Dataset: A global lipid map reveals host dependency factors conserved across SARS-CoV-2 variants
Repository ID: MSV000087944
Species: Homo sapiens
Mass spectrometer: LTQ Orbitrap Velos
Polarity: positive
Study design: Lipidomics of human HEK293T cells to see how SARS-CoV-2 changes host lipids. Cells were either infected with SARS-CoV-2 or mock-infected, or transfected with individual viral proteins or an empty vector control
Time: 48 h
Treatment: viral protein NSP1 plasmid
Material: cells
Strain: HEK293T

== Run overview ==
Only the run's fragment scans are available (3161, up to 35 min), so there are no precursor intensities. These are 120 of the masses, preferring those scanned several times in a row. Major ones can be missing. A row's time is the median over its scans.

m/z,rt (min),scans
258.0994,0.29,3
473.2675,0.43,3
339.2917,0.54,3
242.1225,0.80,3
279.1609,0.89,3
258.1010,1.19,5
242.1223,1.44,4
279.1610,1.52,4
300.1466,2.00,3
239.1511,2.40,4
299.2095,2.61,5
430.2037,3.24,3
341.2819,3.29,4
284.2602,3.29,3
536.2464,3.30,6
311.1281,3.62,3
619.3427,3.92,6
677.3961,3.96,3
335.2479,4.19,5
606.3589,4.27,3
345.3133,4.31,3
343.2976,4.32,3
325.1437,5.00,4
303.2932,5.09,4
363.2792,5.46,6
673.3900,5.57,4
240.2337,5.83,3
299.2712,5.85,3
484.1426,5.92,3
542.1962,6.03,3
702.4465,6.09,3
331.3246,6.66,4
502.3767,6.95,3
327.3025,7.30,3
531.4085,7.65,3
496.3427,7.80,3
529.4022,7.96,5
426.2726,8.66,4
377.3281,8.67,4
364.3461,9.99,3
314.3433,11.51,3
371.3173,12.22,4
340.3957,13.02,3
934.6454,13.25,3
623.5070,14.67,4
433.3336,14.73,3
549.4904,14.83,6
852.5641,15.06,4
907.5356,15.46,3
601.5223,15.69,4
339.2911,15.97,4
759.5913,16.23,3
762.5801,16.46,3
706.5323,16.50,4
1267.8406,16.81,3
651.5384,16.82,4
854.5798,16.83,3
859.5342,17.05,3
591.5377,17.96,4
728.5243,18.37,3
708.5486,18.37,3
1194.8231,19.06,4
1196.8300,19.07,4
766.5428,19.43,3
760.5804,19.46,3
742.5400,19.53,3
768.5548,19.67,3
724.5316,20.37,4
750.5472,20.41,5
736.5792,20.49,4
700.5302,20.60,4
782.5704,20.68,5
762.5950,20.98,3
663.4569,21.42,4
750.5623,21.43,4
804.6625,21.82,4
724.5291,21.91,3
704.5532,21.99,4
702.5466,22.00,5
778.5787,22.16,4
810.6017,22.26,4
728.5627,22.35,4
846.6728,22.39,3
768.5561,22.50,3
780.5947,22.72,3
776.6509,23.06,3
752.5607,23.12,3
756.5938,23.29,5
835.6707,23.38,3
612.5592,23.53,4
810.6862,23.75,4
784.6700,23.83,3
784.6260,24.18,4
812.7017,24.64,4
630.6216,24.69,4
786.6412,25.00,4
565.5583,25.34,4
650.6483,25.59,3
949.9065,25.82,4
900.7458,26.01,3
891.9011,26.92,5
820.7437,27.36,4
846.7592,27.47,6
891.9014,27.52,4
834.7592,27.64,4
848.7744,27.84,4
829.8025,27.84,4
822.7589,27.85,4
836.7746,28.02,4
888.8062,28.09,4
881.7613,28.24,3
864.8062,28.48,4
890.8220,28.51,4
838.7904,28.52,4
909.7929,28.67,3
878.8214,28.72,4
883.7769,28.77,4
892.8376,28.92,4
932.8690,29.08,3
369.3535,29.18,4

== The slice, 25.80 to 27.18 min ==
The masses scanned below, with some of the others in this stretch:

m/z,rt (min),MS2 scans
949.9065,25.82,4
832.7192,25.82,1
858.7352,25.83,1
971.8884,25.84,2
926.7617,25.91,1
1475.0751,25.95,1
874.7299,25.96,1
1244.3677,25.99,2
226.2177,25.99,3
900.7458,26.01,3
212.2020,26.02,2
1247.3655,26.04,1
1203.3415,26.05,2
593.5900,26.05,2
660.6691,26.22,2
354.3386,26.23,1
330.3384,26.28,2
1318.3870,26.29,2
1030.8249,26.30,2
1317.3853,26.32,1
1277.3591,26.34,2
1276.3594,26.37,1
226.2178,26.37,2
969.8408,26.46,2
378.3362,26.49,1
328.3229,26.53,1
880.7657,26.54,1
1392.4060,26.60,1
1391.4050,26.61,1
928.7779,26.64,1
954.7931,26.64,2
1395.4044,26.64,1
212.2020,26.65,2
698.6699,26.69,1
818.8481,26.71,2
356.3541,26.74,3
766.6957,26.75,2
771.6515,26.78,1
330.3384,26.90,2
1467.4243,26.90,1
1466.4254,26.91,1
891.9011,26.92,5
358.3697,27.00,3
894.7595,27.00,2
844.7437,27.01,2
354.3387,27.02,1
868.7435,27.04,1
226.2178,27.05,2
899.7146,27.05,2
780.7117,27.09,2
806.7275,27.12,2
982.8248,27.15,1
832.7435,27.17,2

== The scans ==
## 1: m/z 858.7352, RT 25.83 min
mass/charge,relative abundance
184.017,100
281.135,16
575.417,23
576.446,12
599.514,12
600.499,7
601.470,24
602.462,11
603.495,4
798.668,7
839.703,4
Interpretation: Probably PC O-42:1, C50H100NO7P, as [M+H]+. This scan alone may not settle the call.
Assigned peaks: 184.017: C7H7NO3P+

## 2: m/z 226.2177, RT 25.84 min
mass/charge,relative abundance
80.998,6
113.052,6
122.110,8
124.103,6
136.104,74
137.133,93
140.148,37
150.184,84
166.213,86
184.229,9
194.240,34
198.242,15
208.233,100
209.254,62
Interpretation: Best ion formula, uncertain: C14H28NO+. This scan alone may not settle the call. Much of the strong signal is not assigned to this ion.

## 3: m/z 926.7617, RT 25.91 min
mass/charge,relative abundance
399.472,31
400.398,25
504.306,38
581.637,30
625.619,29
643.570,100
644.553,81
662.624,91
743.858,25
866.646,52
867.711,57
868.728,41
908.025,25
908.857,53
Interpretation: Best ion formula, uncertain: C54H105NO8P+. This ion alone may not settle the call.

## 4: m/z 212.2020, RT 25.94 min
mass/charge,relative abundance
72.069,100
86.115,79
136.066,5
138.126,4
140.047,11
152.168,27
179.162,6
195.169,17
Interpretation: Best ion formula, uncertain: C13H26NO+. This scan alone may not settle the call. Much of the strong signal is not assigned to this ion.

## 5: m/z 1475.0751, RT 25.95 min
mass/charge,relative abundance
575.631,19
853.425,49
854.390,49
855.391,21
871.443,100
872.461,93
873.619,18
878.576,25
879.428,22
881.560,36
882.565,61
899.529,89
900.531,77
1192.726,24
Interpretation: Best ion formula, uncertain: C81H154NO17P2+. This scan alone may not settle the call. Much of the strong signal is not assigned to this ion.

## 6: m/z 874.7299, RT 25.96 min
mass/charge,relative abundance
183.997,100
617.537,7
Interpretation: Composition C50H101NO8P+; not identified further. This scan alone may not settle the call. Much of the strong signal is not assigned to this ion.

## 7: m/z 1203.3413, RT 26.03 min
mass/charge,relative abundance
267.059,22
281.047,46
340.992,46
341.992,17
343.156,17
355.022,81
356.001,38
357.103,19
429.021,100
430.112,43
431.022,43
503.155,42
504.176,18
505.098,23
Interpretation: Likely siloxane background ion. This scan alone may not settle the call.

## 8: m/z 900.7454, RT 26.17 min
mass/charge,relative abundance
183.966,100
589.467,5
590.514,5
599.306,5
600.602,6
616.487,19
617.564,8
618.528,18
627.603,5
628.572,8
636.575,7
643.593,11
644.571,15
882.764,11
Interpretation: Probably PC 44:1, C52H102NO8P, as [M+H]+. This scan alone may not settle the call.
Assigned peaks: 636.575: C36H79NO5P+; 618.528: C35H73NO5P+; 183.966: C2H3NO7P+

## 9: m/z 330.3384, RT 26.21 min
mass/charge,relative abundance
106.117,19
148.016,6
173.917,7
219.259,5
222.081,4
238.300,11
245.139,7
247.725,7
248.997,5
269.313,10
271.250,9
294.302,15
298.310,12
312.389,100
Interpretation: Best ion formula, uncertain: C20H44NO2+. Much of the strong signal is not assigned to this ion.

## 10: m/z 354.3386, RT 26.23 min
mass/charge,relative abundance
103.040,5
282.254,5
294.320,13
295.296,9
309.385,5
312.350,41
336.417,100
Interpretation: Best ion formula, uncertain: C22H44NO2+. Much of the strong signal is not assigned to this ion.

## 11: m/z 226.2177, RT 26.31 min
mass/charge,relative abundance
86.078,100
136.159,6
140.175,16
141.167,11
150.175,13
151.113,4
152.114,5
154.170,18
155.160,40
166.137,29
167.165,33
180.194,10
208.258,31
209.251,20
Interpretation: Best ion formula, uncertain: C14H28NO+. This scan alone may not settle the call. Much of the strong signal is not assigned to this ion.

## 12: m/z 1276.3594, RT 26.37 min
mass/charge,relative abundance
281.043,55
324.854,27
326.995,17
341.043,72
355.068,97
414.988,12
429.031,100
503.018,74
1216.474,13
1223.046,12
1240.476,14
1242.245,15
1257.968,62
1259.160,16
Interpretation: Likely siloxane background ion. This scan alone may not settle the call.

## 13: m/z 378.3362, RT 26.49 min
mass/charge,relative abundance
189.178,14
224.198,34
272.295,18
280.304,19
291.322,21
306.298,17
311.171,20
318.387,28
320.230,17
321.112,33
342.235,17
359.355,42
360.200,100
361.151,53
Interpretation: Best ion formula, uncertain: C22H45NNaO2+. This ion alone may not settle the call. Much of the strong signal is not assigned to this ion.

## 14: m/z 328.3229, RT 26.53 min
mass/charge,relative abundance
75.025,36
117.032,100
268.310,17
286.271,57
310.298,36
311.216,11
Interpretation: Best ion formula, uncertain: C20H42NO2+. Much of the strong signal is not assigned to this ion.

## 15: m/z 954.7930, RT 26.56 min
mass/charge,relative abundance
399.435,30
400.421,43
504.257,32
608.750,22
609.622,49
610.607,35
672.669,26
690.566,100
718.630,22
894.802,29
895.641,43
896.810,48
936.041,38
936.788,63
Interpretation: Best ion formula, uncertain: C56H109NO8P+. This ion alone may not settle the call.

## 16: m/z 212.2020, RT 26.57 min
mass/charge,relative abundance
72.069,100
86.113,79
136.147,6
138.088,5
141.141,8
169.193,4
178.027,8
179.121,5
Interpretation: Best ion formula, uncertain: C13H26NO+. This scan alone may not settle the call. Much of the strong signal is not assigned to this ion.

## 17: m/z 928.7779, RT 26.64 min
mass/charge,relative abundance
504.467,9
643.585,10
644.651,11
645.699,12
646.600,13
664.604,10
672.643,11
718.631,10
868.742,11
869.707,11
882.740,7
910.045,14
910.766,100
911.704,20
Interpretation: Mass differences fit H2O to 910.766, C3H9N to 869.707.

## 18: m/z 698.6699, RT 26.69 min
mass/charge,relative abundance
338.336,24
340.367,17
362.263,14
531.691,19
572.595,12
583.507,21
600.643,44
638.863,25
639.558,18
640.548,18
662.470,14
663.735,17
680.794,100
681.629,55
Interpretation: Best ion formula, uncertain: C43H88NO5+.

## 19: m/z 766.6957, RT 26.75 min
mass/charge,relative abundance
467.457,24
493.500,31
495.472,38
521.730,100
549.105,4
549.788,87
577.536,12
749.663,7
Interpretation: Best ion formula, uncertain: C47H92NO6+. Much of the strong signal is not assigned to this ion.

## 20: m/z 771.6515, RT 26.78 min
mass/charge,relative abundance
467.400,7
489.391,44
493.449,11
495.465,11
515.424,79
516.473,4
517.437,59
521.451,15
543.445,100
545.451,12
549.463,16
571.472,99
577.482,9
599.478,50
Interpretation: Composition C47H88NaO6+; not identified further. This ion alone may not settle the call.

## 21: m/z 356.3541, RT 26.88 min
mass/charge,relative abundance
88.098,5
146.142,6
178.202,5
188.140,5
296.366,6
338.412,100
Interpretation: Composition C22H46NO2+; not identified further. Much of the strong signal is not assigned to this ion.

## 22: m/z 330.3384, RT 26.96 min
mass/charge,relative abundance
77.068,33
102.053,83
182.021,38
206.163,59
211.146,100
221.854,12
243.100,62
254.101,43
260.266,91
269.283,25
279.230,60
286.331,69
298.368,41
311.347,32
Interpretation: Best ion formula, uncertain: C20H44NO2+. This scan alone may not settle the call. Much of the strong signal is not assigned to this ion.

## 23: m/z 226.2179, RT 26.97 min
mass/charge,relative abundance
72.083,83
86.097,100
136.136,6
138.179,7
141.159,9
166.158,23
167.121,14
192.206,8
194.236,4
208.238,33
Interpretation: Best ion formula, uncertain: C14H28NO+. Much of the strong signal is not assigned to this ion.

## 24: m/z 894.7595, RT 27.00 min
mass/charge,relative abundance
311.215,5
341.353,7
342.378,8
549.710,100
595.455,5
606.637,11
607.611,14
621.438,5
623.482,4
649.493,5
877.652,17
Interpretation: Best ion formula, uncertain: C57H100NO6+.

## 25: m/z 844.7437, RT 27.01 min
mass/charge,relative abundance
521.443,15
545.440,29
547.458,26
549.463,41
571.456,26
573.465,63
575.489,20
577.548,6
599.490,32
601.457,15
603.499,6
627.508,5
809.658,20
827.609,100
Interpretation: Best ion formula, uncertain: C53H98NO6+. Much of the strong signal is not assigned to this ion.

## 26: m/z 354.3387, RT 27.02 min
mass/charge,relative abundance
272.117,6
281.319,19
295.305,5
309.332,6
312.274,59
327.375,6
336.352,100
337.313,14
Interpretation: Best ion formula, uncertain: C22H44NO2+. Much of the strong signal is not assigned to this ion.

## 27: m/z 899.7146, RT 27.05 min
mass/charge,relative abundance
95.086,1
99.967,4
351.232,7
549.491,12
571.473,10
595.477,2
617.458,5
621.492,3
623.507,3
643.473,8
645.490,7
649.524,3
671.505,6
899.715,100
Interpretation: Best ion formula, uncertain: C57H96NaO6+.
Assigned peaks: 899.715: C57H96NaO6+ precursor; 671.505: C43H68NaO4+; 649.524: C43H69O4+; 643.473: C41H64NaO4+; 623.507: C41H67O4+; 621.492: C41H65O4+; 617.458: C39H62NaO4+; 595.477: C39H63O4+; 571.473: C35H64NaO4+; 549.491: C35H65O4+; 351.232: C22H32NaO2+; 95.086: C7H11+

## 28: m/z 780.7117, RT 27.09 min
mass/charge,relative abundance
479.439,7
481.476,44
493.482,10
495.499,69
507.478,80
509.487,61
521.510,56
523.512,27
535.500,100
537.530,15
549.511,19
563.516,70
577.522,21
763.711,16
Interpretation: Best ion formula, uncertain: C48H94NO6+.

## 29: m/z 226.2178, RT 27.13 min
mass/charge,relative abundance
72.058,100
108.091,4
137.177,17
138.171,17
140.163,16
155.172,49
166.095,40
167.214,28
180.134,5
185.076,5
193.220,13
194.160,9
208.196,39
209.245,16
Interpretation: Best ion formula, uncertain: C14H28NO+. This scan alone may not settle the call. Much of the strong signal is not assigned to this ion.

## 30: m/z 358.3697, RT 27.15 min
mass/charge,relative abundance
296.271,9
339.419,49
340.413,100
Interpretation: Best ion formula, uncertain: C22H48NO2+. This scan alone may not settle the call.

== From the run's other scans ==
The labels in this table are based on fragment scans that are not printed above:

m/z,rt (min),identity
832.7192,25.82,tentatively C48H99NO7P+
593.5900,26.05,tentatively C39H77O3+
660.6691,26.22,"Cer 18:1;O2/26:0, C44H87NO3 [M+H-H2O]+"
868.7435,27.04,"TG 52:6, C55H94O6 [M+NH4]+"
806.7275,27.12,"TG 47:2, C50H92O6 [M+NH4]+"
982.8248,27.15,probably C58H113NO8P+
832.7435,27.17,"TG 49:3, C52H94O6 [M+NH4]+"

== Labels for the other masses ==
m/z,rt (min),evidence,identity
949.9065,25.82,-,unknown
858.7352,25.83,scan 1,"likely PC O-42:1, C50H100NO7P [M+H]+"
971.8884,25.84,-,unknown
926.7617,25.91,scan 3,tentatively C54H105NO8P+
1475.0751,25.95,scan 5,tentatively C81H154NO17P2+ (the spectrum may be mixed)
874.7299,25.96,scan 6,probably C50H101NO8P+ (the spectrum may be mixed)
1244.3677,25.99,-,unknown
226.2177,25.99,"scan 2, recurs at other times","tentatively C14H28NO+ (the spectrum may be mixed) (perhaps background, or a peak's tail)"
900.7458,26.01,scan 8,"likely PC 44:1, C52H102NO8P [M+H]+"
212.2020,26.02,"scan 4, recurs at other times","tentatively C13H26NO+ (the spectrum may be mixed) (perhaps background, or a peak's tail)"
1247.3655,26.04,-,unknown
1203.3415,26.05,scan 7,probably a siloxane background ion
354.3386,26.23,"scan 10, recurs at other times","tentatively C22H44NO2+ (the spectrum may be mixed) (perhaps background, or a peak's tail)"
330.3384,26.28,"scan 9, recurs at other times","tentatively C20H44NO2+ (the spectrum may be mixed) (perhaps background, or a peak's tail)"
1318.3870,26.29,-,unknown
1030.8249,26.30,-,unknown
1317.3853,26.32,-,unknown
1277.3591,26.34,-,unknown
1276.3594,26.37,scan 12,probably a siloxane background ion
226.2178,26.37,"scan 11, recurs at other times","tentatively C14H28NO+ (the spectrum may be mixed) (perhaps background, or a peak's tail)"
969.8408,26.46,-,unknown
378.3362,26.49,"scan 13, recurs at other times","tentatively C22H45NNaO2+ (the spectrum may be mixed) (perhaps background, or a peak's tail)"
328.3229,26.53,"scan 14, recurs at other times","tentatively C20H42NO2+ (the spectrum may be mixed) (perhaps background, or a peak's tail)"
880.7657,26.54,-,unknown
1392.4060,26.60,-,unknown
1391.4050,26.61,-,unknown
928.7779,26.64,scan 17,unknown
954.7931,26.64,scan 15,tentatively C56H109NO8P+
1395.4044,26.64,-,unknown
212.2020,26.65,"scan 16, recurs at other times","tentatively C13H26NO+ (the spectrum may be mixed) (perhaps background, or a peak's tail)"
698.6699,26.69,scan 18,tentatively C43H88NO5+
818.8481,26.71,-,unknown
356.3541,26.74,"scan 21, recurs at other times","probably C22H46NO2+ (the spectrum may be mixed) (perhaps background, or a peak's tail)"
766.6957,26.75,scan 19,tentatively C47H92NO6+ (the spectrum may be mixed)
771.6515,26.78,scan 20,probably C47H88NaO6+
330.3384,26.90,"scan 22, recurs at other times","tentatively C20H44NO2+ (the spectrum may be mixed) (perhaps background, or a peak's tail)"
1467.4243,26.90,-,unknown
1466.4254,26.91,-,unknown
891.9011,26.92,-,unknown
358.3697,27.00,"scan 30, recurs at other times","tentatively C22H48NO2+ (perhaps background, or a peak's tail)"
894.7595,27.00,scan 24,tentatively C57H100NO6+
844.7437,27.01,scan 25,tentatively C53H98NO6+ (the spectrum may be mixed)
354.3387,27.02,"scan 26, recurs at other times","tentatively C22H44NO2+ (the spectrum may be mixed) (perhaps background, or a peak's tail)"
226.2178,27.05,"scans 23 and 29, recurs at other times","tentatively C14H28NO+ (the spectrum may be mixed) (perhaps background, or a peak's tail)"
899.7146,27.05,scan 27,tentatively C57H96NaO6+
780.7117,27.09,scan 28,tentatively C48H94NO6+